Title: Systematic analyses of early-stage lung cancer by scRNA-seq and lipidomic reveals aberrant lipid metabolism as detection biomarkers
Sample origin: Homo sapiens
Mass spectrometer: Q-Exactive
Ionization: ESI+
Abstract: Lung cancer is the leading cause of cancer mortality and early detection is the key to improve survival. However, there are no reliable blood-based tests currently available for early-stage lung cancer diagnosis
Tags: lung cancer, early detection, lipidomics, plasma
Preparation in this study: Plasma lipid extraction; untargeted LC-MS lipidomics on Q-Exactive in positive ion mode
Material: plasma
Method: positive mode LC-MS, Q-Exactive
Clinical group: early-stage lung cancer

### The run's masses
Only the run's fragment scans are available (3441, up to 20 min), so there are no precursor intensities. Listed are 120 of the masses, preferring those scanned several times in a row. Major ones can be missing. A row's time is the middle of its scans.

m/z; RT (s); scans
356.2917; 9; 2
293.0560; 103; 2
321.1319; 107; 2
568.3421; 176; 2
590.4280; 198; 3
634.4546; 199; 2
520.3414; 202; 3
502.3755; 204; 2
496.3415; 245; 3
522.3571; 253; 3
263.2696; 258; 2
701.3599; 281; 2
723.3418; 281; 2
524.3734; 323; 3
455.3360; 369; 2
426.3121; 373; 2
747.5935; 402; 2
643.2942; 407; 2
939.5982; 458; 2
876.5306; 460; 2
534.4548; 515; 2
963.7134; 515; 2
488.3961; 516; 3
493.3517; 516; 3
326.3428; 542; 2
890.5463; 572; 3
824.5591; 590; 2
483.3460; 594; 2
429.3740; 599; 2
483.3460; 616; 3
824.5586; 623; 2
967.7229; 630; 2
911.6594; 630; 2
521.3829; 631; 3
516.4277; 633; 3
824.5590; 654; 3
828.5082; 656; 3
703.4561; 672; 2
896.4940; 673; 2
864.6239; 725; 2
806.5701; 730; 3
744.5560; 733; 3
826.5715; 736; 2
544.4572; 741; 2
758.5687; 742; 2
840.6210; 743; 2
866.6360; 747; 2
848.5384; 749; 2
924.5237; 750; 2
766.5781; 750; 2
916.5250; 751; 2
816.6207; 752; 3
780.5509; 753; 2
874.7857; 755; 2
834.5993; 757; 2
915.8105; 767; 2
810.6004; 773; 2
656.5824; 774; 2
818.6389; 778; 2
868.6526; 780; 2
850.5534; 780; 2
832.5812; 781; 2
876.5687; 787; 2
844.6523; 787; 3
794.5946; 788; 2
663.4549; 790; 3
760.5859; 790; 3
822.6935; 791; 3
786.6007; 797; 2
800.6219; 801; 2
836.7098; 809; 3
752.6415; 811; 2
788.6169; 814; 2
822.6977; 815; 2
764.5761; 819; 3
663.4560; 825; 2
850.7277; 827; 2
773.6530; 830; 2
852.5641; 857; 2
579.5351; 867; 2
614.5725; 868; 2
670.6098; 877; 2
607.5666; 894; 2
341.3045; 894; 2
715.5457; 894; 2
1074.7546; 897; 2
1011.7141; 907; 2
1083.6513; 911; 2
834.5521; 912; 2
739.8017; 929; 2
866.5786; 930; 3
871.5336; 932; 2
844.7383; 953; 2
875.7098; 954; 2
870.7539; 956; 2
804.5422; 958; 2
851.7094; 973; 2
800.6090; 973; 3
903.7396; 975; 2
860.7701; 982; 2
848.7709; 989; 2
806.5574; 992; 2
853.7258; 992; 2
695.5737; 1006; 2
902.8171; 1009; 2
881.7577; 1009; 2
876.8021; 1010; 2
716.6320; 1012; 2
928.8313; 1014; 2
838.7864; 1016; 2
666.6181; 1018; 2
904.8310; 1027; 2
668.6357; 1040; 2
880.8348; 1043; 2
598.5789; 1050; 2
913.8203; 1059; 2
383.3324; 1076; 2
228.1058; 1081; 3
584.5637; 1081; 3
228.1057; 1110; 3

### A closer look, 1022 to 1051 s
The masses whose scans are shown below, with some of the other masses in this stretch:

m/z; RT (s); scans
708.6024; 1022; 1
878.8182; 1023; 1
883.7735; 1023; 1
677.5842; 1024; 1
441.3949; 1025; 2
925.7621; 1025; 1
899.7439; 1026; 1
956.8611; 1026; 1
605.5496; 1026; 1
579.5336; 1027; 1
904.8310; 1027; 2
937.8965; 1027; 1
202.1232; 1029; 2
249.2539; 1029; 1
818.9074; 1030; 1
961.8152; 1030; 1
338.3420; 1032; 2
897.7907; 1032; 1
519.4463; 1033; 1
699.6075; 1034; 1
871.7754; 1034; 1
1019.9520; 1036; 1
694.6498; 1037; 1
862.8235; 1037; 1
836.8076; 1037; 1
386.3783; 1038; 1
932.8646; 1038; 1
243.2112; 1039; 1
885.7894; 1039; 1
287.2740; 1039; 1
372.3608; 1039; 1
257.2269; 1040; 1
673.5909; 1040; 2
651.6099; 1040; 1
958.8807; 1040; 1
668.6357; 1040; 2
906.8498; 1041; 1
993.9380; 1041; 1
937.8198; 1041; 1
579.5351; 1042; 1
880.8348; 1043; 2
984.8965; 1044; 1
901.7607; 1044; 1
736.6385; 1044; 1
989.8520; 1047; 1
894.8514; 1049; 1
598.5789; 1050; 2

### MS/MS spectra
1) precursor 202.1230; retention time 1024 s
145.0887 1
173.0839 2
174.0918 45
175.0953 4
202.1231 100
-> Tentatively 6-ethoxy-2,4-dimethylquinoline, CCOc1ccc2nc(C)cc(C)c2c1 (C13H15NO, [M+H]+). Estimated probability 0.67.
Peak formulas, by exact mass: 174.0918: C11H12NO+ (loss of C2H4); 202.1231: C13H16NO+ precursor
Chance of each structure for C13H15NO [M+H]+: 67% 6-ethoxy-2,4-dimethylquinoline, CCOc1ccc2nc(C)cc(C)c2c1; 33% not listed

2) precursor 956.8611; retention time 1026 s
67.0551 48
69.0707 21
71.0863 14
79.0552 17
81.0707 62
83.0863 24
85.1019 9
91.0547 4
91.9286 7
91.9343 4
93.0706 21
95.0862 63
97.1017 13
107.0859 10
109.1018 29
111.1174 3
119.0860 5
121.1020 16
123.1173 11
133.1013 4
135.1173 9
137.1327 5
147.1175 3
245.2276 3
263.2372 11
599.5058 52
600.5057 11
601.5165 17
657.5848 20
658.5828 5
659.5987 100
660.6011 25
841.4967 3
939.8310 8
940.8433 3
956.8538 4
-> Ion formula C61H114NO6+; adduct and structure open. Estimated probability 1.00.
Peak formulas, by exact mass: 67.0551: C5H7+; 69.0707: C5H9+; 71.0863: C5H11+; 79.0552: C6H7+; 81.0707: C6H9+; 83.0863: C6H11+; 85.1019: C6H13+; 91.0547: C7H7+; 93.0706: C7H9+; 95.0862: C7H11+; 97.1017: C7H13+; 107.0859: C8H11+; 109.1018: C8H13+; 119.0860: C9H11+; 121.1020: C9H13+; 123.1173: C9H15+; 135.1173: C10H15+; 137.1327: C10H17+; 263.2372: C18H31O+; 599.5058: C39H67O4+; 600.5057: C38H66NO4+; 657.5848: C43H77O4+; 658.5828: C42H76NO4+; 659.5987: C43H79O4+

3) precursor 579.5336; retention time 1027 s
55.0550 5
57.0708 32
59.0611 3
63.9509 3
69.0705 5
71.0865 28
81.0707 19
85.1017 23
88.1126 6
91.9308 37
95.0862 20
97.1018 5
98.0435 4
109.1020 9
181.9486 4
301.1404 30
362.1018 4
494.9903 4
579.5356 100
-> Best ion formula, uncertain: C37H71O4+. Estimated probability 0.66.
Peak formulas, by exact mass: 55.0550: C4H7+; 57.0708: C4H9+; 69.0705: C5H9+; 71.0865: C5H11+; 81.0707: C6H9+; 85.1017: C6H13+; 95.0862: C7H11+; 97.1018: C7H13+; 109.1020: C8H13+; 579.5356: C37H71O4+ precursor

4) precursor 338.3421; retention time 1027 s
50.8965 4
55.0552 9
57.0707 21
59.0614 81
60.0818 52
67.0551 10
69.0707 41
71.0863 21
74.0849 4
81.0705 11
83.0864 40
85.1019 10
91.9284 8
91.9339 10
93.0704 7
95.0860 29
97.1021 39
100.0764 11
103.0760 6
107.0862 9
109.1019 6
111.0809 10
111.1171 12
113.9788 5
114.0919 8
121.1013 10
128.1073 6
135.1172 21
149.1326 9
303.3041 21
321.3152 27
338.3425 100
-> C22H44NO+; most likely C22H43NO as [M+H]+. No structure assigned. Estimated probability 0.81.
Peak formulas, by exact mass: 55.0552: C4H7+; 57.0707: C4H9+; 60.0818: C3H10N+; 67.0551: C5H7+; 69.0707: C5H9+; 71.0863: C5H11+; 81.0705: C6H9+; 83.0864: C6H11+; 85.1019: C6H13+; 93.0704: C7H9+; 95.0860: C7H11+; 97.1021: C7H13+; 100.0764: C5H10NO+; 107.0862: C8H11+; 109.1019: C8H13+; 111.0809: C7H11O+; 111.1171: C8H15+; 114.0919: C6H12NO+; 121.1013: C9H13+; 128.1073: C7H14NO+; 135.1172: C10H15+; 149.1326: C11H17+; 303.3041: C22H39+ (loss of H2O + NH3); 321.3152: C22H41O+ (loss of NH3); 338.3425: C22H44NO+ precursor

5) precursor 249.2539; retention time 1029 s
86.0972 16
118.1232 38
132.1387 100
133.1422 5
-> By mass alone: 132.1387 C7H18NO+, 118.1232 C6H16NO+. No confident formula. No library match.

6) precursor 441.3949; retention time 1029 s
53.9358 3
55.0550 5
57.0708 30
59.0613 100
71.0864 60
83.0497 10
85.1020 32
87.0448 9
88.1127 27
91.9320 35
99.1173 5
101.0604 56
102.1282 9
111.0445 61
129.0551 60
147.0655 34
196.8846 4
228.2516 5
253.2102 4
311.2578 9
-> C27H53O4+; most likely C27H52O4 as [M+H]+. No structure assigned. Estimated probability 0.89.
Peak formulas, by exact mass: 55.0550: C4H7+; 57.0708: C4H9+; 71.0864: C5H11+; 83.0497: C5H7O+; 85.1020: C6H13+; 87.0448: C4H7O2+; 99.1173: C7H15+; 101.0604: C5H9O2+; 111.0445: C6H7O2+; 129.0551: C6H9O3+; 147.0655: C6H11O4+; 311.2578: C19H35O3+
Chance of each structure for C27H52O4 [M+H]+: 14% CCCCCCCCCCCCCOC(=O)CCCCC(=O)OCCCCCCCC (in silico); 86% not listed

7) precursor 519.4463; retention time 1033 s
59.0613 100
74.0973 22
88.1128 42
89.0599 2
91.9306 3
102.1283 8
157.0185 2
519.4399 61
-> By mass alone: 102.1283 C6H16N+, 88.1128 C5H14N+, 74.0973 C4H12N+, 59.0613 C2H7N2+. No confident formula. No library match.

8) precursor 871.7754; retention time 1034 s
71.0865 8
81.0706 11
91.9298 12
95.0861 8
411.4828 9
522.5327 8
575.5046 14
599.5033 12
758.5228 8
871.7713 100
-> Best ion formula, uncertain: C54H104NaO6+.
Peak formulas, by exact mass: 71.0865: C5H11+; 81.0706: C6H9+; 95.0861: C7H11+; 599.5033: C37H68NaO4+; 871.7713: C54H104NaO6+ precursor

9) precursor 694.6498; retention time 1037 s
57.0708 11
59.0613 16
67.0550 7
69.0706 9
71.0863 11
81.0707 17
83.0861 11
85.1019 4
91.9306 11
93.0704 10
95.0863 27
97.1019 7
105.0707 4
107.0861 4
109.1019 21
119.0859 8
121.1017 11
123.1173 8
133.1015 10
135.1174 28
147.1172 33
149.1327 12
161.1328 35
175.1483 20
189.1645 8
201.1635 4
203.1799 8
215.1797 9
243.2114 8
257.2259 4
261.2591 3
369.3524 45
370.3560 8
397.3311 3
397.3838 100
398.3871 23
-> [M+NH4]+ of C47H80O2; probably SE 29:1/18:2, CCCCCC=CCC=CCCCCCCCC(=O)OC1CCC2(C)C(=CCC3C2CCC2(C)C(C(C)CCC(CC)C(C)C)CCC32)C1 or a near isomer. Estimated probability 0.84. Likely class: Steroids and steroid derivatives.
Peak formulas, by exact mass: 57.0708: C4H9+; 67.0550: C5H7+; 69.0706: C5H9+; 71.0863: C5H11+; 81.0707: C6H9+; 83.0861: C6H11+; 93.0704: C7H9+; 95.0863: C7H11+; 97.1019: C7H13+; 109.1019: C8H13+; 119.0859: C9H11+; 121.1017: C9H13+; 123.1173: C9H15+; 133.1015: C10H13+; 135.1174: C10H15+; 147.1172: C11H15+; 149.1327: C11H17+; 161.1328: C12H17+; 175.1483: C13H19+; 189.1645: C14H21+; 203.1799: C15H23+; 215.1797: C16H23+; 243.2114: C18H27+; 257.2259: C19H29+; 369.3524: C27H45+; 397.3838: C29H49+
Chance of each structure for C47H80O2 [M+NH4]+: 43% SE 29:1/18:2, CCCCCC=CCC=CCCCCCCCC(=O)OC1CCC2(C)C(=CCC3C2CCC2(C)C(C(C)CCC(CC)C(C)C)CCC32)C1; 9% CCCCCC1CC1CC1CC1CCCCCCCC(=O)OC1CCC2(C)C(=CCC3C2CCC2(C)C(C(C)CCCC(C)C)CCC32)C1; 4% CCCCCCCCCC=CC=CCCCCCC(=O)OC1CCC2(C)C(=CCC3C2CCC2(C)C(C(C)CCC(C)C(C)C)CCC32)C1; 44% not listed

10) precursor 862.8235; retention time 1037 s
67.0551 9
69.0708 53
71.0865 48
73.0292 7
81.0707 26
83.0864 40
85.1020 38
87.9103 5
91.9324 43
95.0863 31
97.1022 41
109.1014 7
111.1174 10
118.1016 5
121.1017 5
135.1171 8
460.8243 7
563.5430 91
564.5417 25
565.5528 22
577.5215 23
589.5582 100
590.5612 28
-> Ion formula C55H108NO5+; adduct and structure open. Estimated probability 1.00.
Peak formulas, by exact mass: 67.0551: C5H7+; 69.0708: C5H9+; 71.0865: C5H11+; 73.0292: C3H5O2+; 81.0707: C6H9+; 83.0864: C6H11+; 85.1020: C6H13+; 95.0863: C7H11+; 97.1022: C7H13+; 109.1014: C8H13+; 111.1174: C8H15+; 121.1017: C9H13+; 135.1171: C10H15+; 563.5430: C37H71O3+; 564.5417: C36H70NO3+; 577.5215: C37H69O4+; 589.5582: C39H73O3+

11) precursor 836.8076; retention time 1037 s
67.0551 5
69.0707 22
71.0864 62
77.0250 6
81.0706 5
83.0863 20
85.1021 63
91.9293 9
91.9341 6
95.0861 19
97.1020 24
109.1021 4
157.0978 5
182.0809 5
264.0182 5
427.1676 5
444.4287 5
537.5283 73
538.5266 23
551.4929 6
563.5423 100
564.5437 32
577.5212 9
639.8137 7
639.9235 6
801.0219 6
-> Ion formula C53H106NO5+; adduct and structure open. Estimated probability 1.00.
Peak formulas, by exact mass: 67.0551: C5H7+; 69.0707: C5H9+; 71.0864: C5H11+; 77.0250: C2H5O3+; 81.0706: C6H9+; 83.0863: C6H11+; 85.1021: C6H13+; 95.0861: C7H11+; 97.1020: C7H13+; 109.1021: C8H13+; 182.0809: C9H12NO3+; 537.5283: C35H69O3+; 538.5266: C34H68NO3+; 563.5423: C37H71O3+

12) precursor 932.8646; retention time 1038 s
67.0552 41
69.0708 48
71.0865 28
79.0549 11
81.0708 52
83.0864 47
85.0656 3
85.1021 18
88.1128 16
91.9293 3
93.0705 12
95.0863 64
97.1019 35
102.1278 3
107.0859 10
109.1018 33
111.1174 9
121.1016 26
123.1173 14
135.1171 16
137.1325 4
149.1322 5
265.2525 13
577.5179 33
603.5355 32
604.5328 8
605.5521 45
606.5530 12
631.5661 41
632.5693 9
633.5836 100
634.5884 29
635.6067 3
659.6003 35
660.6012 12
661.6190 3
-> Ion formula C59H114NO6+; adduct and structure open. Estimated probability 1.00.
Peak formulas, by exact mass: 67.0552: C5H7+; 69.0708: C5H9+; 71.0865: C5H11+; 79.0549: C6H7+; 81.0708: C6H9+; 83.0864: C6H11+; 85.1021: C6H13+; 93.0705: C7H9+; 95.0863: C7H11+; 97.1019: C7H13+; 107.0859: C8H11+; 109.1018: C8H13+; 111.1174: C8H15+; 121.1016: C9H13+; 123.1173: C9H15+; 135.1171: C10H15+; 149.1322: C11H17+; 265.2525: C18H33O+; 577.5179: C37H69O4+; 603.5355: C39H71O4+; 604.5328: C38H70NO4+; 605.5521: C39H73O4+; 631.5661: C41H75O4+; 633.5836: C41H77O4+; 659.6003: C43H79O4+

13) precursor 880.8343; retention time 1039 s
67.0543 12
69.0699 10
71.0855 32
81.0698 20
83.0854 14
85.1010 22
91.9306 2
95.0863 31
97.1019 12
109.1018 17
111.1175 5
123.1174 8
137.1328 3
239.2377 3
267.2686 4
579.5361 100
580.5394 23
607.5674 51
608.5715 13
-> Lipid: TG 52:0 (C55H106O6, [M+NH4]+).
Peak formulas, by exact mass: 67.0543: C5H7+; 69.0699: C5H9+; 71.0855: C5H11+; 81.0698: C6H9+; 83.0854: C6H11+; 85.1010: C6H13+; 95.0863: C7H11+; 97.1019: C7H13+; 109.1018: C8H13+; 111.1175: C8H15+; 123.1174: C9H15+; 267.2686: C18H35O+; 579.5361: C37H71O4+; 607.5674: C39H75O4+

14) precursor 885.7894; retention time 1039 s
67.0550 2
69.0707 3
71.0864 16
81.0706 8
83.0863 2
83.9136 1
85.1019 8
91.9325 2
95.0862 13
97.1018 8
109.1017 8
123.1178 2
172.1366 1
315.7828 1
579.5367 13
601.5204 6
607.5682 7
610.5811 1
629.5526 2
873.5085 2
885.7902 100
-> Comes out with scan 13, and the two masses fit one molecule, C55H106O6, as [M+NH4]+ there and [M+Na]+ here. So this ion is probably C55H106NaO6+.
Peak formulas, by exact mass: 67.0550: C5H7+; 69.0707: C5H9+; 71.0864: C5H11+; 81.0706: C6H9+; 83.0863: C6H11+; 85.1019: C6H13+; 95.0862: C7H11+; 97.1018: C7H13+; 109.1017: C8H13+; 123.1178: C9H15+; 601.5204: C37H70NaO4+; 629.5526: C39H74NaO4+; 885.7902: C55H106NaO6+ precursor

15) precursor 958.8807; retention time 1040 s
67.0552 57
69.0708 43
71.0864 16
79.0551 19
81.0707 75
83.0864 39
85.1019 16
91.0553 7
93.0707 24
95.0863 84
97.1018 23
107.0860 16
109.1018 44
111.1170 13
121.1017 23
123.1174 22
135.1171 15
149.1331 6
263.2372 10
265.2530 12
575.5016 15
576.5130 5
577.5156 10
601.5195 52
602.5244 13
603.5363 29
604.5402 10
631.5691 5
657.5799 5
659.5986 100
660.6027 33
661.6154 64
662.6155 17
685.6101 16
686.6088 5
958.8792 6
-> Level 3: TG 58:3 | C61H112O6 | [M+NH4]+.
Peak formulas, by exact mass: 67.0552: C5H7+; 69.0708: C5H9+; 71.0864: C5H11+; 79.0551: C6H7+; 81.0707: C6H9+; 83.0864: C6H11+; 85.1019: C6H13+; 91.0553: C7H7+; 93.0707: C7H9+; 95.0863: C7H11+; 97.1018: C7H13+; 107.0860: C8H11+; 109.1018: C8H13+; 111.1170: C8H15+; 121.1017: C9H13+; 123.1174: C9H15+; 135.1171: C10H15+; 149.1331: C11H17+; 263.2372: C18H31O+; 265.2530: C18H33O+; 575.5016: C37H67O4+; 601.5195: C39H69O4+; 603.5363: C39H71O4+; 631.5691: C41H75O4+; 657.5799: C43H77O4+; 659.5986: C43H79O4+; 661.6154: C43H81O4+; 662.6155: C42H80NO4+; 686.6088: C44H80NO4+; 958.8792: C61H116NO6+ precursor

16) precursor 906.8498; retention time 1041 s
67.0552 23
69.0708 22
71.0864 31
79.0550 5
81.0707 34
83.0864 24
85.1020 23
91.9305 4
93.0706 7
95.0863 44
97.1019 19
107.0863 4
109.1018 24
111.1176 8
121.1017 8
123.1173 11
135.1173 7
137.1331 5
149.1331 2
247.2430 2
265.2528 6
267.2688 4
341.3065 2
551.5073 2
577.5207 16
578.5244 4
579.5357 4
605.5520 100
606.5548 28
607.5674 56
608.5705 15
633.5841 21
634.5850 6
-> triacylglycerol; TG 54:1; C57H108O6; [M+NH4]+.
Peak formulas, by exact mass: 67.0552: C5H7+; 69.0708: C5H9+; 71.0864: C5H11+; 79.0550: C6H7+; 81.0707: C6H9+; 83.0864: C6H11+; 85.1020: C6H13+; 93.0706: C7H9+; 95.0863: C7H11+; 97.1019: C7H13+; 107.0863: C8H11+; 109.1018: C8H13+; 111.1176: C8H15+; 121.1017: C9H13+; 123.1173: C9H15+; 135.1173: C10H15+; 137.1331: C10H17+; 265.2528: C18H33O+; 577.5207: C37H69O4+; 579.5357: C37H71O4+; 605.5520: C39H73O4+; 607.5674: C39H75O4+; 633.5841: C41H77O4+

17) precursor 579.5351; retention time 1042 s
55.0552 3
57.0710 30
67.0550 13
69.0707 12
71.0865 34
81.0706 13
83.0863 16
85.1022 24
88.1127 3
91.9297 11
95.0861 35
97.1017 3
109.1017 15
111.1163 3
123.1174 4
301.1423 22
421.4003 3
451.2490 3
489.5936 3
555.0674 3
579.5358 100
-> Ion formula C37H71O4+; adduct and structure open. Estimated probability 1.00. Likely class: Glycerolipids.
Peak formulas, by exact mass: 55.0552: C4H7+; 57.0710: C4H9+; 67.0550: C5H7+; 69.0707: C5H9+; 71.0865: C5H11+; 81.0706: C6H9+; 83.0863: C6H11+; 85.1022: C6H13+; 95.0861: C7H11+; 97.1017: C7H13+; 109.1017: C8H13+; 111.1163: C8H15+; 123.1174: C9H15+; 579.5358: C37H71O4+ precursor

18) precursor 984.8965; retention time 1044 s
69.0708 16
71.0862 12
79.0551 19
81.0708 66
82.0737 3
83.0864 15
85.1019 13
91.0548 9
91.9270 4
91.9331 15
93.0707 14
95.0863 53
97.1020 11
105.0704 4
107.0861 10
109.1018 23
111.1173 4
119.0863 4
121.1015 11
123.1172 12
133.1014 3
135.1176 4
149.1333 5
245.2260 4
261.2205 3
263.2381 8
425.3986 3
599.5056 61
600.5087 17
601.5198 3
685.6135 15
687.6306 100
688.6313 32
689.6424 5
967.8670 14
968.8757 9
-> Ion formula C63H118NO6+; adduct and structure open. Estimated probability 1.00.
Peak formulas, by exact mass: 69.0708: C5H9+; 71.0862: C5H11+; 79.0551: C6H7+; 81.0708: C6H9+; 83.0864: C6H11+; 85.1019: C6H13+; 91.0548: C7H7+; 93.0707: C7H9+; 95.0863: C7H11+; 97.1020: C7H13+; 107.0861: C8H11+; 109.1018: C8H13+; 121.1015: C9H13+; 123.1172: C9H15+; 135.1176: C10H15+; 149.1333: C11H17+; 245.2260: C18H29+; 263.2381: C18H31O+; 599.5056: C39H67O4+; 685.6135: C45H81O4+; 687.6306: C45H83O4+; 689.6424: C45H85O4+; 967.8670: C63H115O6+ (loss of NH3); 968.8757: C62H114NO6+ (loss of CH4)

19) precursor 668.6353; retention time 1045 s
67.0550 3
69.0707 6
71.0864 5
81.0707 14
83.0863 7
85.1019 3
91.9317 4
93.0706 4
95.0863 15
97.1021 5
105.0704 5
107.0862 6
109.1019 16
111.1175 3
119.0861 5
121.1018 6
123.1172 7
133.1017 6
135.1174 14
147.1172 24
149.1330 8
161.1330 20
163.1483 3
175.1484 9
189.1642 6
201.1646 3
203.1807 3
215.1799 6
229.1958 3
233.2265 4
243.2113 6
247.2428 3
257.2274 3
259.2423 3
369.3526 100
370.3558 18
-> Lipid: CE 18:1 (C45H78O2, [M+NH4]+). The chain is known only by its carbons and double bonds.
Peak formulas, by exact mass: 69.0707: C5H9+; 71.0864: C5H11+; 81.0707: C6H9+; 83.0863: C6H11+; 93.0706: C7H9+; 95.0863: C7H11+; 97.1021: C7H13+; 105.0704: C8H9+; 107.0862: C8H11+; 109.1019: C8H13+; 119.0861: C9H11+; 121.1018: C9H13+; 123.1172: C9H15+; 133.1017: C10H13+; 135.1174: C10H15+; 147.1172: C11H15+; 149.1330: C11H17+; 161.1330: C12H17+; 175.1484: C13H19+; 189.1642: C14H21+; 215.1799: C16H23+; 243.2113: C18H27+; 369.3526: C27H45+

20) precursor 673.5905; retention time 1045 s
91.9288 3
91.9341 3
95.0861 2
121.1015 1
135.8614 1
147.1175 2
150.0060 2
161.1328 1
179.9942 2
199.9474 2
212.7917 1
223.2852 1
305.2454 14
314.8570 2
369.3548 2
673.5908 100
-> Comes out with scan 19, and together they fit one molecule, C45H78O2, as [M+NH4]+ there and [M+Na]+ here. Lipid CE 18:1 (C45H78O2, [M+Na]+); chains and positions are not fixed. Estimated probability 0.96.
Peak formulas, by exact mass: 95.0861: C7H11+; 121.1015: C9H13+; 147.1175: C11H15+; 161.1328: C12H17+; 305.2454: C18H34NaO2+; 369.3548: C27H45+; 673.5908: C45H78NaO2+ precursor

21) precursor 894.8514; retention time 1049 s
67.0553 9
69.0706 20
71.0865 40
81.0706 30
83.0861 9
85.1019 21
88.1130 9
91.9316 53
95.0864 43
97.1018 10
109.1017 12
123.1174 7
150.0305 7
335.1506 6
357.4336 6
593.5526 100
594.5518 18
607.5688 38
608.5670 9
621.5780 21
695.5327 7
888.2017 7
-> Lipid: TG 53:0 (C56H108O6, [M+NH4]+).
Peak formulas, by exact mass: 67.0553: C5H7+; 69.0706: C5H9+; 71.0865: C5H11+; 81.0706: C6H9+; 83.0861: C6H11+; 85.1019: C6H13+; 88.1130: C5H14N+; 95.0864: C7H11+; 97.1018: C7H13+; 109.1017: C8H13+; 123.1174: C9H15+; 593.5526: C38H73O4+; 594.5518: C37H72NO4+; 607.5688: C39H75O4+; 608.5670: C38H74NO4+

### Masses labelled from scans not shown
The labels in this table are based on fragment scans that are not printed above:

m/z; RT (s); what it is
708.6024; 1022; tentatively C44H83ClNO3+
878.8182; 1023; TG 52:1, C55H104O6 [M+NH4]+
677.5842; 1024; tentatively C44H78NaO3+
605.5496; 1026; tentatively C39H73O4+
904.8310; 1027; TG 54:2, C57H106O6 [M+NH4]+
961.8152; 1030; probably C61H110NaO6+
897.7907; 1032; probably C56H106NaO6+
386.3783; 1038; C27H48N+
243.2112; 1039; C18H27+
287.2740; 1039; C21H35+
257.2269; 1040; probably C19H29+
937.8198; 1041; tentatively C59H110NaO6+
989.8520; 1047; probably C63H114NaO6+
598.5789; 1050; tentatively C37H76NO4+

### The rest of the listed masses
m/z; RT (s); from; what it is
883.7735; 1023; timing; probably [M+Na]+ of the molecule that gives 878.8182 (TG 52:1)
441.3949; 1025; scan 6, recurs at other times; probably C27H52O4 [M+H]+ (perhaps background, or a peak's tail)
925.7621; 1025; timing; probably [M+K]+ of the molecule that gives 904.8310 (TG 54:2)
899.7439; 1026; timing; probably [M+K]+ of the molecule that gives 878.8182 (TG 52:1)
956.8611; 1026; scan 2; C61H114NO6+
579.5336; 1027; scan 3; tentatively C37H71O4+
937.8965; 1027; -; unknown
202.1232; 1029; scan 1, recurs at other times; tentatively 6-ethoxy-2,4-dimethylquinoline, C13H15NO [M+H]+ (perhaps background, or a peak's tail)
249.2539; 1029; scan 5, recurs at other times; unknown (perhaps background, or a peak's tail)
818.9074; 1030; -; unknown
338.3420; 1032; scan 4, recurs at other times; probably C22H43NO [M+H]+ (perhaps background, or a peak's tail)
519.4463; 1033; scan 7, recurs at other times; unknown (perhaps background, or a peak's tail)
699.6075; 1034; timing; probably [M+Na]+ of the molecule that gives 694.6498 (likely SE 29:1/18:2 or an isomer)
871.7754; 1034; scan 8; tentatively C54H104NaO6+
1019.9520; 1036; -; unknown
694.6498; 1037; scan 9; likely SE 29:1/18:2 or an isomer, C47H80O2 [M+NH4]+
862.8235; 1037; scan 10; C55H108NO5+
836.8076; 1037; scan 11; C53H106NO5+
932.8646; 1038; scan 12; C59H114NO6+
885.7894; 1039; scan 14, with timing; probably [M+Na]+ of the molecule that gives 880.8348 (TG 52:0)
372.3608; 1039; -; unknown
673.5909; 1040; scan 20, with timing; probably [M+Na]+ of the molecule that gives 668.6357 (CE 18:1)
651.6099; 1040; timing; probably [M+H]+ of the molecule that gives 668.6357 (CE 18:1)
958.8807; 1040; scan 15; TG 58:3, C61H112O6 [M+NH4]+
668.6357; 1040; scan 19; CE 18:1, C45H78O2 [M+NH4]+
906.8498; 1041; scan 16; TG 54:1, C57H108O6 [M+NH4]+
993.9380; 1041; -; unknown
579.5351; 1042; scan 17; C37H71O4+
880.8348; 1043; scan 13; TG 52:0, C55H106O6 [M+NH4]+
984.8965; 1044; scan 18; C63H118NO6+
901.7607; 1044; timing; probably [M+K]+ of the molecule that gives 880.8348 (TG 52:0)
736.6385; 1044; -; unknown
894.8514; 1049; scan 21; TG 53:0, C56H108O6 [M+NH4]+

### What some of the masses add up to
- At 1023 s, 3 masses probably come from one molecule, TG 52:1 (C55H104O6): 878.8182 [M+NH4]+, 883.7735 [M+Na]+ and 899.7439 [M+K]+.
- At 1027 s, 2 masses probably come from one molecule, TG 54:2 (C57H106O6): 904.8310 [M+NH4]+ and 925.7621 [M+K]+.
- At 1037 s, 2 masses probably come from one molecule, likely SE 29:1/18:2 or an isomer (C47H80O2): 694.6498 [M+NH4]+ and 699.6075 [M+Na]+.
- At 1040 s, 3 masses probably come from one molecule, CE 18:1 (C45H78O2): 668.6357 [M+NH4]+, 651.6099 [M+H]+ and 673.5909 [M+Na]+.
- At 1043 s, 3 masses probably come from one molecule, TG 52:0 (C55H106O6): 880.8348 [M+NH4]+, 885.7894 [M+Na]+ and 901.7607 [M+K]+.